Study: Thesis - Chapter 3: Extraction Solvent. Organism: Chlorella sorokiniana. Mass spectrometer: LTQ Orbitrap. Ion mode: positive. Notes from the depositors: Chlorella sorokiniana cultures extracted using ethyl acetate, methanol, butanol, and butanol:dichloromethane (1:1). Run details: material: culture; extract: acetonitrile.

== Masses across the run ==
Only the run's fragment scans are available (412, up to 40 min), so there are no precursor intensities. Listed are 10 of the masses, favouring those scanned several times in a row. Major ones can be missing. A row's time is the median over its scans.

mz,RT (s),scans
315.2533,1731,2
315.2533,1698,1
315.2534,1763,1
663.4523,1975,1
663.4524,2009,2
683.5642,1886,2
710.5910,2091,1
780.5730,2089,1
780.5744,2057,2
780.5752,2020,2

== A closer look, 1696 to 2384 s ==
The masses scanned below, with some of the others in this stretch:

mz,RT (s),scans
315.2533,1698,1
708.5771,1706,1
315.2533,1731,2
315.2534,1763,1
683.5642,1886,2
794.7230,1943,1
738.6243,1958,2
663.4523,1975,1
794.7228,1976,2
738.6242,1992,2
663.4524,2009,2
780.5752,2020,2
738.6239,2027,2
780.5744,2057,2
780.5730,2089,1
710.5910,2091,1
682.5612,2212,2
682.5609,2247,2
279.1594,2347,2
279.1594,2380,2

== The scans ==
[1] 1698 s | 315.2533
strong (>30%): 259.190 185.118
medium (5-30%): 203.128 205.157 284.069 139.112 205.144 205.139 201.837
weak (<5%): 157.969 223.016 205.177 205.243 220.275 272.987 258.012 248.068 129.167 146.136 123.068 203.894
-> Assigned product ions: 259.190 C14H27O4+, 185.118 C10H17O3+. C18H35O4+; most likely C18H34O4 as [M+H]+. No structure assigned. Likely class: Fatty Acyls.
Possible structures for C18H34O4 [M+H]+ (probability): Dibutyl sebacate, CCCCOC(=O)CCCCCCCCC(=O)OCCCC, p=25%; 1-O-butyl 10-O-(2-methylpropyl) decanedioate, CCCCOC(=O)CCCCCCCCC(=O)OCC(C)C, p=4%; bis(2-methylpropyl) decanedioate, CC(C)COC(=O)CCCCCCCCC(=O)OCC(C)C, p=3%; other, p=68%

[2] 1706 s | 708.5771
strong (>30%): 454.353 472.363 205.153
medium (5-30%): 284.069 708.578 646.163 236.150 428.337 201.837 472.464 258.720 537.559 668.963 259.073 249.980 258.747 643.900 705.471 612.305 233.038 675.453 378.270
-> Peaks explained: 472.363 C26H50NO6+, 454.353 C26H48NO5+. Tentative composition C42H78NO7+.

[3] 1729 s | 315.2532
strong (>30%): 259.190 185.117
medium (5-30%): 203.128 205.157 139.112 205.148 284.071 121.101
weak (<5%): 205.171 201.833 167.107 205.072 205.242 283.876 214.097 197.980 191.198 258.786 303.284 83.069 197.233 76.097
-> Peaks explained: 259.190 C14H27O4+, 203.128 C10H19O4+, 185.117 C10H17O3+. C18H35O4+; most likely C18H34O4 as [M+H]+. No structure assigned.
Possible structures for C18H34O4 [M+H]+ (probability): Dibutyl sebacate, CCCCOC(=O)CCCCCCCCC(=O)OCCCC, p=25%; 1-O-butyl 10-O-(2-methylpropyl) decanedioate, CCCCOC(=O)CCCCCCCCC(=O)OCC(C)C, p=4%; bis(2-methylpropyl) decanedioate, CC(C)COC(=O)CCCCCCCCC(=O)OCC(C)C, p=3%; other, p=68%

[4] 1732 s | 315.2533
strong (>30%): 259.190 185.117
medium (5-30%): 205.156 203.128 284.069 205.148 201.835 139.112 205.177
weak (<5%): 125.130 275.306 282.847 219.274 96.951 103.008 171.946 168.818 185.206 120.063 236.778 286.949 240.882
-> Precursor loses C4H8 to 259.190. [M+H]+ of C18H34O4; best candidate, uncertain: Dibutyl sebacate, CCCCOC(=O)CCCCCCCCC(=O)OCCCC. This scan alone may not settle the call.
Possible structures for C18H34O4 [M+H]+ (probability): Dibutyl sebacate, CCCCOC(=O)CCCCCCCCC(=O)OCCCC, p=56%; other, p=44%

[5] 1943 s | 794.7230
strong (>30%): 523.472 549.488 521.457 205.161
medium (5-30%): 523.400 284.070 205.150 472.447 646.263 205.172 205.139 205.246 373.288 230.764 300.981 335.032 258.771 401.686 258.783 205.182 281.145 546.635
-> Assigned product ions: 549.488 C35H65O4+, 523.472 C33H63O4+, 521.457 C33H61O4+, 373.288 C28H37+. Lipid: TG 46:1 (C49H92O6, [M+NH4]+).

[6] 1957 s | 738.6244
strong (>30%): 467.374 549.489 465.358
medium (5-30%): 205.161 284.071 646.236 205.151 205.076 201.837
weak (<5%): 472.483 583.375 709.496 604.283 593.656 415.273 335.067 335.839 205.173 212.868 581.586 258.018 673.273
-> Formula candidates: C44H84NO7+, score 0.54. If right, neutral C44H83NO7, [M+H]+. Assuming C44H84NO7+: assigned product ions: 549.489 C35H65O4+, 467.374 C28H51O5+.

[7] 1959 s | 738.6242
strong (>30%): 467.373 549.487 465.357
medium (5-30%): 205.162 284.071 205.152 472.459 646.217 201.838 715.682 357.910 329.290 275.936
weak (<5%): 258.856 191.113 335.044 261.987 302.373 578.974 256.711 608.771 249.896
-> Formula candidates: C44H84NO7+, score 0.33.

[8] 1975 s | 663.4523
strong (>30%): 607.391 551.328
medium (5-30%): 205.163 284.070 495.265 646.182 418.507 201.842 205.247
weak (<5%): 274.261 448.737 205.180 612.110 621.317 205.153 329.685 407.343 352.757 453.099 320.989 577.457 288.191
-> Precursor loses C4H8 to 607.391. Assigned product ions: 607.391 C38H56O4P+, 551.328 C34H48O4P+, 495.265 C30H40O4P+. Tentatively Tris(2,4-di-tert-butylphenyl)phosphate, CC(C)(C)c1ccc(OP(=O)(Oc2ccc(C(C)(C)C)cc2C(C)(C)C)Oc2ccc(C(C)(C)C)cc2C(C)(C)C)c(C(C)(C)C)c1 or a related isomer (C42H63O4P, [M+H]+). Likely class: Organic phosphoric acids and derivatives.
Possible structures for C42H63O4P [M+H]+ (probability): Tris(2,4-di-tert-butylphenyl)phosphate, CC(C)(C)c1ccc(OP(=O)(Oc2ccc(C(C)(C)C)cc2C(C)(C)C)Oc2ccc(C(C)(C)C)cc2C(C)(C)C)c(C(C)(C)C)c1, p=20%; other, p=80%

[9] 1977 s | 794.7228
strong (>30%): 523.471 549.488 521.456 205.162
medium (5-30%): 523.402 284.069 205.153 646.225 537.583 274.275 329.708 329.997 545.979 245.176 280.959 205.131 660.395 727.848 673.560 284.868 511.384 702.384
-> Fragment formulas: 549.488 C35H65O4+, 523.471 C33H63O4+, 521.456 C33H61O4+, 274.275 C16H36NO2+. triacylglycerol; TG 46:1; C49H92O6; [M+NH4]+.

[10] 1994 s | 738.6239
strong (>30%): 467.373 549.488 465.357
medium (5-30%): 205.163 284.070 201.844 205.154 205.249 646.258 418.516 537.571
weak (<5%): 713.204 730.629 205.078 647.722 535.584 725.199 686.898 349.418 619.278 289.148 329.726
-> Peaks explained: 549.488 C35H65O4+, 467.373 C28H51O5+, 465.357 C28H49O5+. Tentative composition C44H84NO7+.

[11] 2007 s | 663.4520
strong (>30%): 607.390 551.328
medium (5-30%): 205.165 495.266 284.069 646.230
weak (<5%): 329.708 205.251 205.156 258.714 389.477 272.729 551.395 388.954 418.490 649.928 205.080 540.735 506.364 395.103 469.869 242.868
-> Precursor loses C4H8 to 607.390. Tentatively Tris(2,4-di-tert-butylphenyl)phosphate, CC(C)(C)c1ccc(OP(=O)(Oc2ccc(C(C)(C)C)cc2C(C)(C)C)Oc2ccc(C(C)(C)C)cc2C(C)(C)C)c(C(C)(C)C)c1 or a related isomer (C42H63O4P, [M+H]+). Likely class: Organic phosphoric acids and derivatives.
Possible structures for C42H63O4P [M+H]+ (probability): Tris(2,4-di-tert-butylphenyl)phosphate, CC(C)(C)c1ccc(OP(=O)(Oc2ccc(C(C)(C)C)cc2C(C)(C)C)Oc2ccc(C(C)(C)C)cc2C(C)(C)C)c(C(C)(C)C)c1, p=21%; other, p=79%

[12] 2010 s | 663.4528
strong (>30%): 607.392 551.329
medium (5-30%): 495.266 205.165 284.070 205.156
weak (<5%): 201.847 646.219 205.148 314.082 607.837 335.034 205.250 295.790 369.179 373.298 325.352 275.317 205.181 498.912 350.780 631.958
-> Precursor loses C4H8 to 607.392. Tentatively Tris(2,4-di-tert-butylphenyl)phosphate, CC(C)(C)c1ccc(OP(=O)(Oc2ccc(C(C)(C)C)cc2C(C)(C)C)Oc2ccc(C(C)(C)C)cc2C(C)(C)C)c(C(C)(C)C)c1 or a related isomer (C42H63O4P, [M+H]+). This scan alone may not settle the call.
Possible structures for C42H63O4P [M+H]+ (probability): Tris(2,4-di-tert-butylphenyl)phosphate, CC(C)(C)c1ccc(OP(=O)(Oc2ccc(C(C)(C)C)cc2C(C)(C)C)Oc2ccc(C(C)(C)C)cc2C(C)(C)C)c(C(C)(C)C)c1, p=15%; other, p=85%

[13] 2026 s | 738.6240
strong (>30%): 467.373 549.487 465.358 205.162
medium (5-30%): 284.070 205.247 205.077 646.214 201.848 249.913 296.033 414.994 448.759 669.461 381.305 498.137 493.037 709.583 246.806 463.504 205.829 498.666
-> Formula candidates: C44H84NO7+, score 0.57. If right, neutral C44H83NO7, [M+H]+. Assuming C44H84NO7+: assigned product ions: 549.487 C35H65O4+, 467.373 C28H51O5+, 465.358 C28H49O5+.

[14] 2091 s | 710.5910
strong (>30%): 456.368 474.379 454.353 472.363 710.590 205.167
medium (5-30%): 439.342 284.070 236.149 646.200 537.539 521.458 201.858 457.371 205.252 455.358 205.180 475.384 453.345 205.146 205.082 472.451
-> Tentative composition C42H80NO7+. This scan alone may not settle the call.

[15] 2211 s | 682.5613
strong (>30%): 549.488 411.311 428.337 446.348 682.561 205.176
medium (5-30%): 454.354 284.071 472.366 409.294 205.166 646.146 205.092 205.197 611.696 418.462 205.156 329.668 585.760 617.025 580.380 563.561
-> Assigned product ions: 549.488 C35H65O4+, 411.311 C24H43O5+. Tentative composition C40H76NO7+.

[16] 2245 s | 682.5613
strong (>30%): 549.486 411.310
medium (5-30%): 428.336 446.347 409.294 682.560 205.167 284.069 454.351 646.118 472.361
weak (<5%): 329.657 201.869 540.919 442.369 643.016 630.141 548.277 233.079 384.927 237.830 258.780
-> Ion formula C40H76NO7+; adduct and structure open. Likely class: Glycerolipids.

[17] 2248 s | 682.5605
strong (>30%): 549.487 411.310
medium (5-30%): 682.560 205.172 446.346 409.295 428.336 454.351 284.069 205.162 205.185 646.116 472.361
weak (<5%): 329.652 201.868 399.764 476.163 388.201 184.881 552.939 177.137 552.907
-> Fragments: 549.487 C35H65O4+, 411.310 C24H43O5+. C40H76NO7+; most likely C40H72O7 as [M+NH4]+. No structure assigned. Likely class: Glycerolipids.

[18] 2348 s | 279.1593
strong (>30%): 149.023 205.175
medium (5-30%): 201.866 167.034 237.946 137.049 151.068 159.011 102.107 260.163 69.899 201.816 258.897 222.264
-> C16H23O4+; most likely C16H22O4 as [M+H]+. No structure assigned. Likely class: Benzene and substituted derivatives. This scan alone may not settle the call.
Possible structures for C16H22O4 [M+H]+ (probability): Dibutyl phthalate, CCCCOC(=O)c1ccccc1C(=O)OCCCC, p=25%; Diisobutyl phthalate, CC(C)COC(=O)c1ccccc1C(=O)OCC(C)C, p=5%; Dibutyl terephthalate, CCCCOC(=O)c1ccc(C(=O)OCCCC)cc1, p=3%; other, p=67%

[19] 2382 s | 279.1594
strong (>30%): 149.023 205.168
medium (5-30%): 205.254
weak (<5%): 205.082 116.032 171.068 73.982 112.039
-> C16H23O4+; most likely C16H22O4 as [M+H]+. No structure assigned. Likely class: Benzene and substituted derivatives. This scan alone may not settle the call.
Possible structures for C16H22O4 [M+H]+ (probability): Dibutyl phthalate, CCCCOC(=O)c1ccccc1C(=O)OCCCC, p=13%; Diisobutyl phthalate, CC(C)COC(=O)c1ccccc1C(=O)OCC(C)C, p=3%; other, p=84%

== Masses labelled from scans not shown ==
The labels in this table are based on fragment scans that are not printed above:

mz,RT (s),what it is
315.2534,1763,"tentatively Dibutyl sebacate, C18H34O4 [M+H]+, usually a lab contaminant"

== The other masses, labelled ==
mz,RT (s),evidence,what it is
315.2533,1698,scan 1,probably C18H34O4 [M+H]+
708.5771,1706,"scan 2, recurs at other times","tentatively C42H78NO7+ (perhaps background, or a peak's tail)"
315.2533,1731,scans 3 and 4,"tentatively Dibutyl sebacate, C18H34O4 [M+H]+, usually a lab contaminant"
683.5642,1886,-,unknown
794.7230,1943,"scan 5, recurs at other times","TG 46:1, C49H92O6 [M+NH4]+ (perhaps background, or a peak's tail)"
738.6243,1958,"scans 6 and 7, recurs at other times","unknown (perhaps background, or a peak's tail)"
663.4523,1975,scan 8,"tentatively Tris(2,4-di-tert-butylphenyl)phosphate or an isomer, C42H63O4P [M+H]+, usually a lab contaminant"
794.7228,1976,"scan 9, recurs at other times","TG 46:1, C49H92O6 [M+NH4]+ (perhaps background, or a peak's tail)"
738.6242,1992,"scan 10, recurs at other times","tentatively C44H84NO7+ (perhaps background, or a peak's tail)"
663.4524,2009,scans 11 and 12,"tentatively Tris(2,4-di-tert-butylphenyl)phosphate or an isomer, C42H63O4P [M+H]+, usually a lab contaminant"
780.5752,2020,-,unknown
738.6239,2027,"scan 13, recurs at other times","unknown (perhaps background, or a peak's tail)"
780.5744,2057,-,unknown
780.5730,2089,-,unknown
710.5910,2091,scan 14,tentatively C42H80NO7+
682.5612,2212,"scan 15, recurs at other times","tentatively C40H76NO7+ (perhaps background, or a peak's tail)"
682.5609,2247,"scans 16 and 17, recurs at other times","probably C40H72O7 [M+NH4]+ (perhaps background, or a peak's tail)"
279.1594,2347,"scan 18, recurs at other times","probably C16H22O4 [M+H]+ (perhaps background, or a peak's tail)"
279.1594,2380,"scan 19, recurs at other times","probably C16H22O4 [M+H]+ (perhaps background, or a peak's tail)"